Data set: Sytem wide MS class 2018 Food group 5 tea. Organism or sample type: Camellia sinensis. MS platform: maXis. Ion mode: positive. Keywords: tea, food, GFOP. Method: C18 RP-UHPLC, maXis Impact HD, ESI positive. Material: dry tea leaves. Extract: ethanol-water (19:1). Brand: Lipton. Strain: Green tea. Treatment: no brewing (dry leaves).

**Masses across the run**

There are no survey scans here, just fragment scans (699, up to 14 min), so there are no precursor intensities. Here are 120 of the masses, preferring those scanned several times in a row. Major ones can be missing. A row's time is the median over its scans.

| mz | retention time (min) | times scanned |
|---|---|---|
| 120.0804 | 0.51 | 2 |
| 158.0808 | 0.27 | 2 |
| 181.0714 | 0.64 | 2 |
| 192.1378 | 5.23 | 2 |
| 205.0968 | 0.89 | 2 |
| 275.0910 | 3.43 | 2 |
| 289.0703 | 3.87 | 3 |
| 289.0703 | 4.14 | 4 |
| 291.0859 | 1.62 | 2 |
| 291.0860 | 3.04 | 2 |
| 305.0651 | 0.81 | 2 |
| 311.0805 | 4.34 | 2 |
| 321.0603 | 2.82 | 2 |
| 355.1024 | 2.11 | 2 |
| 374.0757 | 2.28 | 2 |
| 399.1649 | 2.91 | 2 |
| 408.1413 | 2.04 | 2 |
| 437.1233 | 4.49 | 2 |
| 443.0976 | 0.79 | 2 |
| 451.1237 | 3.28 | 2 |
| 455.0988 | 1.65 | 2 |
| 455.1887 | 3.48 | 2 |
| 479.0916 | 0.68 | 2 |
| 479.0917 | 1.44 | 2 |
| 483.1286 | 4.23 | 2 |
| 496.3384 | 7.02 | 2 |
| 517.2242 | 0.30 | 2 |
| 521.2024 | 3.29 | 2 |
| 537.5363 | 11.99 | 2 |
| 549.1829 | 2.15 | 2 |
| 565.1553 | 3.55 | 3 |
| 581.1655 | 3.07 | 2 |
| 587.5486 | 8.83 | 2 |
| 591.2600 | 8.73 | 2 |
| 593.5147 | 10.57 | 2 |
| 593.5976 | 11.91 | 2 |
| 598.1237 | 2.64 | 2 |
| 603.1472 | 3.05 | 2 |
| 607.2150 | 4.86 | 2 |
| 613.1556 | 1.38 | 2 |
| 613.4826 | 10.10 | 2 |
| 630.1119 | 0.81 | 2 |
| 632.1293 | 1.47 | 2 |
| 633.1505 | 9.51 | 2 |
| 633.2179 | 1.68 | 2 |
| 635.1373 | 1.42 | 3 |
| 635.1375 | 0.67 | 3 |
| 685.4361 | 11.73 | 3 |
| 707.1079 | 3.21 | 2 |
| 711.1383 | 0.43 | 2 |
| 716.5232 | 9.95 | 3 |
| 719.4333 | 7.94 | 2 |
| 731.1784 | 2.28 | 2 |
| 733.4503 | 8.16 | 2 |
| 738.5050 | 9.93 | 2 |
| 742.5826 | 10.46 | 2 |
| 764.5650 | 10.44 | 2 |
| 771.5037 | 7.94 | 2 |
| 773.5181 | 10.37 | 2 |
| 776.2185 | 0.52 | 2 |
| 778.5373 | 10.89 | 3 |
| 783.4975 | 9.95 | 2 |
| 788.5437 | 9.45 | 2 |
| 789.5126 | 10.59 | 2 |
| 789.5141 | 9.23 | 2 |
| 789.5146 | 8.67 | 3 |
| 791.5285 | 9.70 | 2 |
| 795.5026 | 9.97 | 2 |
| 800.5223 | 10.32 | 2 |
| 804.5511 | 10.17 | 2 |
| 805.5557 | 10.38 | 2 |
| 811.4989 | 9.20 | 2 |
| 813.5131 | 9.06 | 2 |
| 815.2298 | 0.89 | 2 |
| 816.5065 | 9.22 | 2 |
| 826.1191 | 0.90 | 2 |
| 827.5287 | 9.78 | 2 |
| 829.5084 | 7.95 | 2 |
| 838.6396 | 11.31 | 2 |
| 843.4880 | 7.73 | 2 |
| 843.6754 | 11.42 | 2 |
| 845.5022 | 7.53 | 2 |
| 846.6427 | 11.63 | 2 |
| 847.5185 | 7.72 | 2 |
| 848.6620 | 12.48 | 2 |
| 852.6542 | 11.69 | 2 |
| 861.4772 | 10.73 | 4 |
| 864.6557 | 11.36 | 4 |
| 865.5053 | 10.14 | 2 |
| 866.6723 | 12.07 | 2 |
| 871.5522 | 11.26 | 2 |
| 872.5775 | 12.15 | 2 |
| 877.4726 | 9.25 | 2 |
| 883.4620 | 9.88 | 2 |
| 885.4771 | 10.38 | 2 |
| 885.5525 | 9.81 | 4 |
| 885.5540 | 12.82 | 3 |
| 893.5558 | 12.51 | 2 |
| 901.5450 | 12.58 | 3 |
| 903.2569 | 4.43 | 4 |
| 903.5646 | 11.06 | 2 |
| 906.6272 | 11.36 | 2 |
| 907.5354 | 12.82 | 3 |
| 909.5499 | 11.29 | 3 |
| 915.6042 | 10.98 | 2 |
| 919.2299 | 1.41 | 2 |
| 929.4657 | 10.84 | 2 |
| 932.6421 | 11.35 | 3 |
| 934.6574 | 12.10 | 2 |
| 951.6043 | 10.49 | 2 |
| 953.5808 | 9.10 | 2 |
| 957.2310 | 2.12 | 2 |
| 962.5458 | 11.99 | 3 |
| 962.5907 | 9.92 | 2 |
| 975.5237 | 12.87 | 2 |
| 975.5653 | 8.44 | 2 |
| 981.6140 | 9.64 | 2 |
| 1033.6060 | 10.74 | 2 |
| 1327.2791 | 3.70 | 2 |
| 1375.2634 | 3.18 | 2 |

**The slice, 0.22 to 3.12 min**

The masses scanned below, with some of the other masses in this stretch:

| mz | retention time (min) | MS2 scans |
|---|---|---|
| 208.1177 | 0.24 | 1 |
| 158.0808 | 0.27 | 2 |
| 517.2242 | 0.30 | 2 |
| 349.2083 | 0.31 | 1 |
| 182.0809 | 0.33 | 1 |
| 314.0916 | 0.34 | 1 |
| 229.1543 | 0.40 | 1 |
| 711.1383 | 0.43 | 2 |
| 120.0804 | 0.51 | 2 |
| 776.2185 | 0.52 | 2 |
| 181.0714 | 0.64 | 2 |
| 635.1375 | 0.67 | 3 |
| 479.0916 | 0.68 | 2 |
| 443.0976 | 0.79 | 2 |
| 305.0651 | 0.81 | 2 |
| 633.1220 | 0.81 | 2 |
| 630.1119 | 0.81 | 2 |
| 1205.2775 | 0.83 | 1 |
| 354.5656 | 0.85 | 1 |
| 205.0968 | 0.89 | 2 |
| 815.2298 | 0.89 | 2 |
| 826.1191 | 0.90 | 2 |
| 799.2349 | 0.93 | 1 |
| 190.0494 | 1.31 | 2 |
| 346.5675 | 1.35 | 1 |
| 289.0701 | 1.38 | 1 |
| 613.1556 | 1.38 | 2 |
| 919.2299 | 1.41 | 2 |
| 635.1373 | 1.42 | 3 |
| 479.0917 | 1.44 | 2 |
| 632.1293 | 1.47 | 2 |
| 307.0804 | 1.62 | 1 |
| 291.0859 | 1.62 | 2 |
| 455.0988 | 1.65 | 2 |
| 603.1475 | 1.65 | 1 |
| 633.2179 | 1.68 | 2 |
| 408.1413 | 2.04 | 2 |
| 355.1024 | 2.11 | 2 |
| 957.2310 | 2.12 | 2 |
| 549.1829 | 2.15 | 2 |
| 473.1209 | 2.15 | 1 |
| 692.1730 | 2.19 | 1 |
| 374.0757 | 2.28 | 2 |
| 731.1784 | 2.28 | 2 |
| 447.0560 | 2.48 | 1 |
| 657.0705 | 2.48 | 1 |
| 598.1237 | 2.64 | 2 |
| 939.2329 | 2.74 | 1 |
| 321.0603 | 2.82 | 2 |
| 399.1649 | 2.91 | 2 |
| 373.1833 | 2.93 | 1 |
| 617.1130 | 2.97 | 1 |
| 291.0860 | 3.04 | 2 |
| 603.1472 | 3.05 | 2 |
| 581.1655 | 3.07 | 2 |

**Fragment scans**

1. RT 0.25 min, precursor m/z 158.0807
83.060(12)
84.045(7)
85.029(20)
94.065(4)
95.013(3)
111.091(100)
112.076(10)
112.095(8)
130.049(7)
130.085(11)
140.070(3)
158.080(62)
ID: Ion formula C7H12NO3+; adduct and structure open. Some main peaks are unassigned, so the spectrum may be mixed.

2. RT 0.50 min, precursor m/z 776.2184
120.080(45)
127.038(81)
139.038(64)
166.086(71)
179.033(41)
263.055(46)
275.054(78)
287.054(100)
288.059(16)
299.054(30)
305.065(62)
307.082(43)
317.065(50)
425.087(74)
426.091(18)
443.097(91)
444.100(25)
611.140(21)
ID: Best ion formula, uncertain: C39H38NO16+.
Assigned peaks:
- 120.080 = C8H10N+
- 127.038 = C6H7O3+
- 139.038 = C7H7O3+
- 166.086 = C9H12NO2+
- 179.033 = C9H7O4+
- 263.055 = C13H11O6+
- 275.054 = C14H11O6+
- 287.054 = C15H11O6+
- 299.054 = C16H11O6+
- 305.065 = C15H13O7+
- 307.082 = C15H15O7+
- 317.065 = C16H13O7+
- 425.087 = C22H17O9+
- 443.097 = C22H19O10+

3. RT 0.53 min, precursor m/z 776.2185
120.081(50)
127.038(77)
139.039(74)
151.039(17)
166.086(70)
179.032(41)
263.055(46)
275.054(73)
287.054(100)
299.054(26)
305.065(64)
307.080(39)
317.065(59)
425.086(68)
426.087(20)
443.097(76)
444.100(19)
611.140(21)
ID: Best ion formula, uncertain: C39H38NO16+.
Assigned peaks:
- 120.081 = C8H10N+
- 127.038 = C6H7O3+
- 139.039 = C7H7O3+
- 151.039 = C8H7O3+
- 166.086 = C9H12NO2+
- 179.032 = C9H7O4+
- 263.055 = C13H11O6+
- 275.054 = C14H11O6+
- 287.054 = C15H11O6+
- 299.054 = C16H11O6+
- 305.065 = C15H13O7+
- 307.080 = C15H15O7+
- 317.065 = C16H13O7+
- 425.086 = C22H17O9+
- 443.097 = C22H19O10+

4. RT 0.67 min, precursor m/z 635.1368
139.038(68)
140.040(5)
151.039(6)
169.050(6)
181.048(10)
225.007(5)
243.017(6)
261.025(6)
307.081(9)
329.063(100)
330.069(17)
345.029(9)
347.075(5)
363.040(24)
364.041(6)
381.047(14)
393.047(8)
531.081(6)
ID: Ion formula C30H28NaO14+; adduct and structure open. Class: Flavonoids.
Assigned peaks:
- 139.038 = C7H7O3+
- 151.039 = C8H7O3+
- 169.050 = C8H9O4+
- 181.048 = C7H10NaO4+
- 307.081 = C15H15O7+
- 330.069 = C15H15NaO7+•

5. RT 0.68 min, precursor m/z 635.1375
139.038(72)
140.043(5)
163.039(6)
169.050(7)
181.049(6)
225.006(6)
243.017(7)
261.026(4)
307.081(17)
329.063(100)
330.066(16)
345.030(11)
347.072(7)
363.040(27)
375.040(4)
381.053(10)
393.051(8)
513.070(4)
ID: Ion formula C30H28NaO14+; adduct and structure open. Class: Flavonoids.
Assigned peaks:
- 139.038 = C7H7O3+
- 163.039 = C9H7O3+
- 181.049 = C9H9O4+
- 307.081 = C15H15O7+
- 347.072 = C15H16NaO8+

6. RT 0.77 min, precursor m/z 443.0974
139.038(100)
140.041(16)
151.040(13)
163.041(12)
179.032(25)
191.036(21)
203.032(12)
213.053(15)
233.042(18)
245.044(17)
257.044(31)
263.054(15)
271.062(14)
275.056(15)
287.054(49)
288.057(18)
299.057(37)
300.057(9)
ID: Ion C22H19O10+, likely [M+H]+ of C22H18O10; structure open.
Chance of each structure for C22H18O10 [M+H]+:
- O=C(c1cc(O)c(O)c(O)c1)C1(c2cc(O)cc(O)c2)Oc2cc(O)cc(O)c2CC1O, p=4%
- O=C(O)c1ccc(O)c(O)c1C1Cc2c(O)cc(O)cc2OC1c1cc(O)c(O)c(O)c1, p=3%
- O=C1C=C2OC(C(=O)c3cc(O)c(O)c(O)c3)(c3cc(O)c(O)c(O)c3)CCC2=C(O)C1, p=3%
- not listed, p=90%
Assigned peaks:
- 139.038 = C7H7O3+
- 179.032 = C9H7O4+
- 213.053 = C13H9O3+
- 245.044 = C13H9O5+
- 257.044 = C14H9O5+
- 263.054 = C13H11O6+
- 275.056 = C14H11O6+
- 287.054 = C15H11O6+

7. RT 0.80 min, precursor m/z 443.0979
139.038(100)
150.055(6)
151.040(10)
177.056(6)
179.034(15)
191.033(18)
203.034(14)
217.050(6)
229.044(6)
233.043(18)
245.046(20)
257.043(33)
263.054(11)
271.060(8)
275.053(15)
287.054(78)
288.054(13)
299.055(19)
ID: Ion C22H19O10+, likely [M+H]+ of C22H18O10; structure open.
Chance of each structure for C22H18O10 [M+H]+:
- O=C(c1cc(O)c(O)c(O)c1)C1(c2cc(O)cc(O)c2)Oc2cc(O)cc(O)c2CC1O, p=4%
- O=C(O)c1ccc(O)c(O)c1C1Cc2c(O)cc(O)cc2OC1c1cc(O)c(O)c(O)c1, p=3%
- O=C1C=C2OC(C(=O)c3cc(O)c(O)c(O)c3)(c3cc(O)c(O)c(O)c3)CCC2=C(O)C1, p=3%
- not listed, p=90%
Assigned peaks:
- 139.038 = C7H7O3+
- 179.034 = C9H7O4+
- 191.033 = C10H7O4+
- 203.034 = C11H7O4+
- 217.050 = C12H9O4+
- 233.043 = C12H9O5+
- 257.043 = C14H9O5+
- 263.054 = C13H11O6+
- 271.060 = C15H11O5+
- 275.053 = C14H11O6+
- 287.054 = C15H11O6+
- 299.055 = C16H11O6+

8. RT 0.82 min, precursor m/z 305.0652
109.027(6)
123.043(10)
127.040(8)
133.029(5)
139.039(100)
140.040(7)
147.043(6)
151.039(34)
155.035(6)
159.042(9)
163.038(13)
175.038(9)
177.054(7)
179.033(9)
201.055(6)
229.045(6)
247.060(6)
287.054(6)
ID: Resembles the [M+H]+ spectrum of Epigallocatechin (Oc1cc(O)c2c(c1)OC(c1cc(O)c(O)c(O)c1)C(O)C2, m/z 307.0812); the precursor differs by -H2. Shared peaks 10, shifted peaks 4. Ion C15H13O7+, neutral C15H12O7. The formula is firmer than the structure.
Assigned peaks:
- 109.027 = C6H5O2+
- 139.039 = C7H7O3+
- 147.043 = C9H7O2+
- 151.039 = C8H7O3+
- 163.038 = C9H7O3+
- 175.038 = C10H7O3+
- 177.054 = C10H9O3+
- 179.033 = C9H7O4+
- 287.054 = C15H11O6+ loss of H2O

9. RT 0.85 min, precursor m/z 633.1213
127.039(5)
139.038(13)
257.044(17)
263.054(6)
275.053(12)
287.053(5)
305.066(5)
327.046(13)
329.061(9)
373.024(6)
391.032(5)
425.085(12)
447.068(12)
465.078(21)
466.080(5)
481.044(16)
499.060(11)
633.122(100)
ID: Best ion formula, uncertain: C27H30KO15+.
Assigned peaks:
- 127.039 = C6H7O3+
- 139.038 = C7H7O3+
- 257.044 = C14H9O5+
- 263.054 = C13H11O6+
- 305.066 = C15H13O7+
- 327.046 = C12H16KO8+
- 329.061 = C12H18KO8+
- 373.024 = C10H13O15+
- 499.060 = C22H20KO11+
- 633.122 = C27H30KO15+ (precursor)

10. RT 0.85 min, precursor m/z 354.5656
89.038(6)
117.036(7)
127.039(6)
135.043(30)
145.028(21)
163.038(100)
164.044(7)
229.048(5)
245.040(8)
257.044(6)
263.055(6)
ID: Small ions: 127.039 C6H7O3+, 89.038 C7H5+.

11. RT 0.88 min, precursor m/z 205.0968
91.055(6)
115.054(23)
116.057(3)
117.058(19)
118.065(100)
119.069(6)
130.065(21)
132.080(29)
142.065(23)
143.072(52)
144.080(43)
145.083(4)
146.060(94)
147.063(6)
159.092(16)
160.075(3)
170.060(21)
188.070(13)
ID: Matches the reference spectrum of Tryptophan. Formula C11H12N2O2, ion [M+H]+, structure NC(Cc1c[nH]c2ccccc12)C(=O)O.
Assigned peaks:
- 91.055 = C7H7+
- 115.054 = C9H7+ loss of C2H6N2O2
- 117.058 = C8H7N+•
- 118.065 = C8H8N+ (*c1c[nH]c2ccccc12)
- 130.065 = C9H8N+ indolylmethyl (quinolinium)
- 132.080 = C9H10N+ (*Cc1c[nH]c2ccccc12)
- 142.065 = C10H8N+ loss of CH5NO2
- 143.072 = C10H9N+•
- 144.080 = C10H10N+ loss of CH3NO2
- 146.060 = C9H8NO+ loss of C2H5NO
- 159.092 = C10H11N2+ tryptophan immonium
- 170.060 = C11H8NO+ loss of H2O + NH3
- 188.070 = C11H10NO2+ loss of NH3

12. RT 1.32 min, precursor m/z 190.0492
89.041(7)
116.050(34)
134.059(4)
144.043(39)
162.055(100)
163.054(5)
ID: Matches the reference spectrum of Kynurenic acid. Formula C10H7NO3, ion [M+H]+, structure O=C(O)c1cc(=O)c2ccccc2[nH]1. The spectrum does not separate it from 1-oxo-1,2-dihydroisoquinoline-3-carboxylic acid (O=C(O)c1cc2ccccc2c(=O)[nH]1).
Assigned peaks:
- 116.050 = C8H6N+ loss of C2H2O3
- 134.059 = C8H8NO+ loss of C2O2
- 144.043 = C9H6NO+ loss of CH2O2
- 162.055 = C9H8NO2+ loss of CO

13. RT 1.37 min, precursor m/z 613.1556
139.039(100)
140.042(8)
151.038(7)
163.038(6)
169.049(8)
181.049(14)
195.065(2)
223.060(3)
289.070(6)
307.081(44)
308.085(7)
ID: Ion formula C30H29O14+; adduct and structure open. Class: Flavonoids.
Assigned peaks:
- 139.039 = C7H7O3+
- 151.038 = C8H7O3+
- 163.038 = C9H7O3+
- 169.049 = C8H9O4+
- 181.049 = C9H9O4+
- 289.070 = C15H13O6+
- 307.081 = C15H15O7+

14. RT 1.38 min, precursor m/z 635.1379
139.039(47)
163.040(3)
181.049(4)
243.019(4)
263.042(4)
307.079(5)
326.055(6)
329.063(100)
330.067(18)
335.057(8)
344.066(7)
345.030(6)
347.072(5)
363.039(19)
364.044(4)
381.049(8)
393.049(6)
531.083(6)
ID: Ion formula C30H28NaO14+; adduct and structure open.
Assigned peaks:
- 139.039 = C7H7O3+
- 181.049 = C9H9O4+
- 335.057 = C10H16NaO11+
- 347.072 = C15H16NaO8+

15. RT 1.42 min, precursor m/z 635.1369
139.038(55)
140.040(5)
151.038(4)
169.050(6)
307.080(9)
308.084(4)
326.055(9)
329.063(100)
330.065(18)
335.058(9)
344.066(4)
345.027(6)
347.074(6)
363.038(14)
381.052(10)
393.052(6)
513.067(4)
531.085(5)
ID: Ion formula C30H28NaO14+; adduct and structure open.
Assigned peaks:
- 139.038 = C7H7O3+
- 169.050 = C8H9O4+
- 307.080 = C15H15O7+
- 531.085 = C26H20NaO11+

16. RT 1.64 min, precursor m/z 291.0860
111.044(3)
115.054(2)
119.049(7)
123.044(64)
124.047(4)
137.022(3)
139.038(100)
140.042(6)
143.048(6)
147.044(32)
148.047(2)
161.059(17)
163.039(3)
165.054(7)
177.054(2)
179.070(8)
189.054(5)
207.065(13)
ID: Level 2: epicatechin | C15H14O6 | [M+H]+ | Oc1cc(O)c2c(c1)OC(c1ccc(O)c(O)c1)C(O)C2 The spectrum does not separate it from 3`,4,4`,5,7-Pentahydroxyflavan (Oc1cc(O)c2c(c1)OC(c1ccc(O)c(O)c1)CC2O).
Assigned peaks:
- 111.044 = C6H7O2+
- 115.054 = C9H7+
- 119.049 = C8H7O+
- 123.044 = C7H7O2+
- 137.022 = C7H5O3+
- 139.038 = C7H7O3+
- 143.048 = C10H7O+
- 147.044 = C9H7O2+
- 161.059 = C10H9O2+
- 163.039 = C9H7O3+
- 165.054 = C9H9O3+
- 177.054 = C10H9O3+
- 179.070 = C10H11O3+
- 189.054 = C11H9O3+
- 207.065 = C11H11O4+ loss of C4H4O2

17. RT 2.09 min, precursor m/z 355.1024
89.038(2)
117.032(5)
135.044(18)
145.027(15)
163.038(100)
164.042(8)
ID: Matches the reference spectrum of Chlorogenic Acid. Formula C16H18O9, ion [M+H]+, structure c1(C=CC(=O)OC2CC(O)(C(=O)O)CC(O)C2O)ccc(O)c(O)c1. Alternative with the same formula: Cryptochlorogenic acid (O=C(C=Cc1ccc(O)c(O)c1)OC1C(O)CC(O)(C(=O)O)CC1O).
Assigned peaks:
- 89.038 = C7H5+
- 117.032 = C8H5O+
- 135.044 = C8H7O2+
- 145.027 = C9H5O2+
- 163.038 = C9H7O3+

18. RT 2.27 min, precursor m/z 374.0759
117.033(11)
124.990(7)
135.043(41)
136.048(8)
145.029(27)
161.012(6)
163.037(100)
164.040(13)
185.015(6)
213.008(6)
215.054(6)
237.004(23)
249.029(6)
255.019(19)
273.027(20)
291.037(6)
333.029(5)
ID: No confident match or formula.

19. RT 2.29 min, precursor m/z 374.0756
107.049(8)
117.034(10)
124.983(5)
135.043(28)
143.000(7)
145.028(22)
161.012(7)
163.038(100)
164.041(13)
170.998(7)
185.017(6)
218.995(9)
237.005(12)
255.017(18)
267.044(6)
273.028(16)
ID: Small ions: 107.049 C7H7O+.

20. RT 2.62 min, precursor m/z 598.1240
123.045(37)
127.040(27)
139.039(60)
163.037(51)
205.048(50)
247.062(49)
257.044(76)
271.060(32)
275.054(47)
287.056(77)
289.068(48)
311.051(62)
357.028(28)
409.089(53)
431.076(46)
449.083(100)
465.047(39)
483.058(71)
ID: Small ions: 139.039 C7H7O3+, 123.045 C7H7O2+.

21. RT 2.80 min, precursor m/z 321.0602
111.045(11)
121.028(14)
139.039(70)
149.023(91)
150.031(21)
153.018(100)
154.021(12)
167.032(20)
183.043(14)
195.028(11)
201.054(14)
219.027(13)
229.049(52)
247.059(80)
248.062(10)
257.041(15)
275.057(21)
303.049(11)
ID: Tentatively Dihydromyricetin, O=C1c2c(O)cc(O)cc2OC(c2cc(O)c(O)c(O)c2)C1O (C15H12O8, [M+H]+). Class: Flavonoids.
Chance of each structure for C15H12O8 [M+H]+:
- Dihydromyricetin, O=C1c2c(O)cc(O)cc2OC(c2cc(O)c(O)c(O)c2)C1O, p=65%
- O=C1C(O)c2c(O)cc(O)cc2OC1c1ccc(O)c(O)c1O, p=15%
- O=C1c2c(O)cc(O)cc2OC(c2cc(O)c(O)cc2O)C1O, p=5%
- O=C1c2c(O)cc(O)cc2OC(c2c(O)cc(O)cc2O)C1O, p=5%
- not listed, p=10%
Assigned peaks:
- 121.028 = C7H5O2+
- 139.039 = C7H7O3+
- 149.023 = C8H5O3+
- 150.031 = C8H6O3+•
- 153.018 = C7H5O4+
- 167.032 = C8H7O4+
- 183.043 = C12H7O2+
- 195.028 = C9H7O5+
- 201.054 = C12H9O3+
- 219.027 = C11H7O5+
- 229.049 = C13H9O4+ loss of C2H4O4
- 247.059 = C13H11O5+ loss of C2H2O3
- 303.049 = C15H11O7+ loss of H2O

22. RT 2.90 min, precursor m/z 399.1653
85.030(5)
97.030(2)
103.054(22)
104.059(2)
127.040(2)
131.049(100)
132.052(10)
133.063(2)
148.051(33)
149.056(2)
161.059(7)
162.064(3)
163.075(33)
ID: Tentatively COc1cc(C=CCO)ccc1OC(CO)COC1OC(CO)C(O)C(O)C1O or a related isomer (C19H28O10, [M+H-H2O]+).
Chance of each structure for C19H28O10 [M+H-H2O]+:
- COc1cc(C=CCO)ccc1OC(CO)COC1OC(CO)C(O)C(O)C1O, p=14%
- COc1cc(C=CCOC(CO)COC2OC(CO)C(O)C(O)C2O)ccc1O, p=4%
- not listed, p=82%
Assigned peaks:
- 103.054 = C8H7+
- 131.049 = C9H7O+
- 148.051 = C9H8O2+•
- 161.059 = C10H9O2+
- 163.075 = C10H11O2+

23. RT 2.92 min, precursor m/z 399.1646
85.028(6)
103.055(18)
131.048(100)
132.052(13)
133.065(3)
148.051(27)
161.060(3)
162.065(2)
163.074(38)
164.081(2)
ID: Ion C19H27O9+, likely [M+H]+ of C19H26O9; structure open.
Assigned peaks:
- 85.028 = C4H5O2+
- 103.055 = C8H7+
- 131.048 = C9H7O+
- 148.051 = C9H8O2+•
- 163.074 = C10H11O2+

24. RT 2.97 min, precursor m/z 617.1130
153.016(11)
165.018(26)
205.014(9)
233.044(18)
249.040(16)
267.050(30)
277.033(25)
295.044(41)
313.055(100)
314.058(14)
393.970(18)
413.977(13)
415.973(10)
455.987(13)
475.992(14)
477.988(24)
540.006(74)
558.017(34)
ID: Ion C28H25O16+, likely [M+H]+ of C28H24O16; structure open.

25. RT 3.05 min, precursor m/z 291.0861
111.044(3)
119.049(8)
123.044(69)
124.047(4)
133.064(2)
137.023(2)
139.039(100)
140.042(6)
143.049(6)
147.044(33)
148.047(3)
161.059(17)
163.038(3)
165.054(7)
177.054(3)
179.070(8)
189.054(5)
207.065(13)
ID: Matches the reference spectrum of epicatechin. Formula C15H14O6, ion [M+H]+, structure c1cc(O)c(O)cc1C1Oc2cc(O)cc(O)c2CC1O. Could also be 3`,4,4`,5,7-Pentahydroxyflavan (Oc1cc(O)c2c(c1)OC(c1ccc(O)c(O)c1)CC2O).
Assigned peaks:
- 111.044 = C6H7O2+
- 119.049 = C8H7O+
- 123.044 = C7H7O2+
- 133.064 = C9H9O+
- 137.023 = C7H5O3+
- 139.039 = C7H7O3+
- 143.049 = C10H7O+
- 147.044 = C9H7O2+
- 161.059 = C10H9O2+
- 163.038 = C9H7O3+
- 165.054 = C9H9O3+
- 177.054 = C10H9O3+
- 179.070 = C10H11O3+
- 189.054 = C11H9O3+
- 207.065 = C11H11O4+ loss of C4H4O2

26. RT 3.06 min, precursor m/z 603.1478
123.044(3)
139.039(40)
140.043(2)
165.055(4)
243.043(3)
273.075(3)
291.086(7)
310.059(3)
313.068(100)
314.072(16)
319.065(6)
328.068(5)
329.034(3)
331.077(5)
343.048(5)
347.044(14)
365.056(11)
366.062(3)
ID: Comes out with scan 25, and together they fit one molecule, C15H14O6, as [M+H]+ there and [2M+Na]+ here. That would make the ion C30H28NaO12+.
Assigned peaks:
- 139.039 = C7H7O3+
- 291.086 = C15H15O6+
- 319.065 = C12H15O10+
- 331.077 = C15H16NaO7+

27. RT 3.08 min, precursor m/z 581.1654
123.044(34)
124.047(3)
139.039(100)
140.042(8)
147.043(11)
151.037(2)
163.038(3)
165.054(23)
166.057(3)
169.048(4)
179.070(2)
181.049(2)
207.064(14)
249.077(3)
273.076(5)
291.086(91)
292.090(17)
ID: Appears at about the same time as scan 25, and the two masses fit one molecule, C15H14O6, as [M+H]+ there and [2M+H]+ here. That would make the ion C30H29O12+.
Assigned peaks:
- 123.044 = C7H7O2+
- 139.039 = C7H7O3+
- 147.043 = C9H7O2+
- 165.054 = C9H9O3+
- 169.048 = C8H9O4+
- 207.064 = C11H11O4+
- 273.076 = C15H13O5+
- 291.086 = C15H15O6+

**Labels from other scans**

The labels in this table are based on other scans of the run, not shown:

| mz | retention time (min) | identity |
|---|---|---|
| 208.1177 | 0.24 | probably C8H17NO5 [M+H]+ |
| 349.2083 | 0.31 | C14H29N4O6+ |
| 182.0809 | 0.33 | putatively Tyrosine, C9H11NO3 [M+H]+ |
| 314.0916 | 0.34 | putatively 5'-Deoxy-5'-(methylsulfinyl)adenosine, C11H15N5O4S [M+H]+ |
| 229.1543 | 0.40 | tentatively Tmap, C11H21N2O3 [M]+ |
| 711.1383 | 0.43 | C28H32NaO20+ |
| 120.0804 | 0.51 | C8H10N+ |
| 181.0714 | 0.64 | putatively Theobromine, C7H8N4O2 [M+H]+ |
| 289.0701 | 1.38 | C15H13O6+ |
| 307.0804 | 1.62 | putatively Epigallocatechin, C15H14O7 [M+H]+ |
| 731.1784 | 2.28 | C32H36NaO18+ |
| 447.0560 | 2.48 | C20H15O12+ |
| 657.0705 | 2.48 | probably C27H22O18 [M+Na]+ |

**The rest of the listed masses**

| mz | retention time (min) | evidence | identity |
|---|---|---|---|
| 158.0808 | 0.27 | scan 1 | probably C7H12NO3+ (the spectrum may be mixed) |
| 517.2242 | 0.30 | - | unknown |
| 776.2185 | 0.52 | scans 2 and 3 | tentatively C39H38NO16+ |
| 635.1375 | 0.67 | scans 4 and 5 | C30H28NaO14+ |
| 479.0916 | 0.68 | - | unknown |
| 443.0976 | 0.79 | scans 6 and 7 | probably C22H18O10 [M+H]+ |
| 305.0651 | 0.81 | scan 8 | probably C15H12O7 [M+H]+ |
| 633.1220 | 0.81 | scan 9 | tentatively C27H30KO15+ |
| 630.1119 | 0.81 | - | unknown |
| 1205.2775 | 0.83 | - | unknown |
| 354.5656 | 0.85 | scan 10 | unknown |
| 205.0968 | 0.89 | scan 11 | putatively Tryptophan, C11H12N2O2 [M+H]+ |
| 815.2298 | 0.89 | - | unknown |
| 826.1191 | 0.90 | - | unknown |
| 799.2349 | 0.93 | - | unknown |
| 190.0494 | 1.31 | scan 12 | putatively Kynurenic acid or an isomer, C10H7NO3 [M+H]+ |
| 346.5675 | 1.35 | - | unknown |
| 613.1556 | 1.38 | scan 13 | C30H29O14+ |
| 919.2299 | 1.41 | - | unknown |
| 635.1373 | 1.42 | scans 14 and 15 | C30H28NaO14+ |
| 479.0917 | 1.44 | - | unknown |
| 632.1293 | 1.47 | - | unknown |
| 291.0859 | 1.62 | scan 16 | putatively epicatechin or an isomer, C15H14O6 [M+H]+ |
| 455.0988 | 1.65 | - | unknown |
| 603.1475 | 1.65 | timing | probably [2M+Na]+ of the molecule that gives 291.0859 (putatively epicatechin or an isomer) |
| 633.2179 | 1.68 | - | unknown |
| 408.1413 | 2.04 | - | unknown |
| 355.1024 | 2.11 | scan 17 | putatively Chlorogenic Acid or an isomer, C16H18O9 [M+H]+ |
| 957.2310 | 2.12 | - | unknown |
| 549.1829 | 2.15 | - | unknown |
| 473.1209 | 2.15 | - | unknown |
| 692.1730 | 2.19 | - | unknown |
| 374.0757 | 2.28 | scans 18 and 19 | unknown |
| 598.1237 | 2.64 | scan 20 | unknown |
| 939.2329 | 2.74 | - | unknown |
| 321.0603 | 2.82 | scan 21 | tentatively Dihydromyricetin, C15H12O8 [M+H]+ |
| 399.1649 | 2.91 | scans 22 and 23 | tentatively COc1cc(C=CCO)ccc1OC(CO)COC1OC(CO)C(O)C(O)C1O or an isomer, C19H28O10 [M+H-H2O]+ |
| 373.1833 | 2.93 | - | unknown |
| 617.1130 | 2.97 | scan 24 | probably C28H24O16 [M+H]+ |
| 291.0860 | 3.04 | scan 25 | putatively epicatechin or an isomer, C15H14O6 [M+H]+ |
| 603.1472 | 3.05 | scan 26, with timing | probably [2M+Na]+ of the molecule that gives 291.0860 (putatively epicatechin or an isomer) |
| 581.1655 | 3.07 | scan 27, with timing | probably [2M+H]+ of the molecule that gives 291.0860 (putatively epicatechin or an isomer) |

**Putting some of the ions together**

- At 1.62 min, 2 masses probably come from one molecule, putatively epicatechin or an isomer (C15H14O6): 291.0859 [M+H]+ and 603.1475 [2M+Na]+.
- At 3.04 min, 3 masses probably come from one molecule, putatively epicatechin or an isomer (C15H14O6): 291.0860 [M+H]+, 581.1655 [2M+H]+ and 603.1472 [2M+Na]+.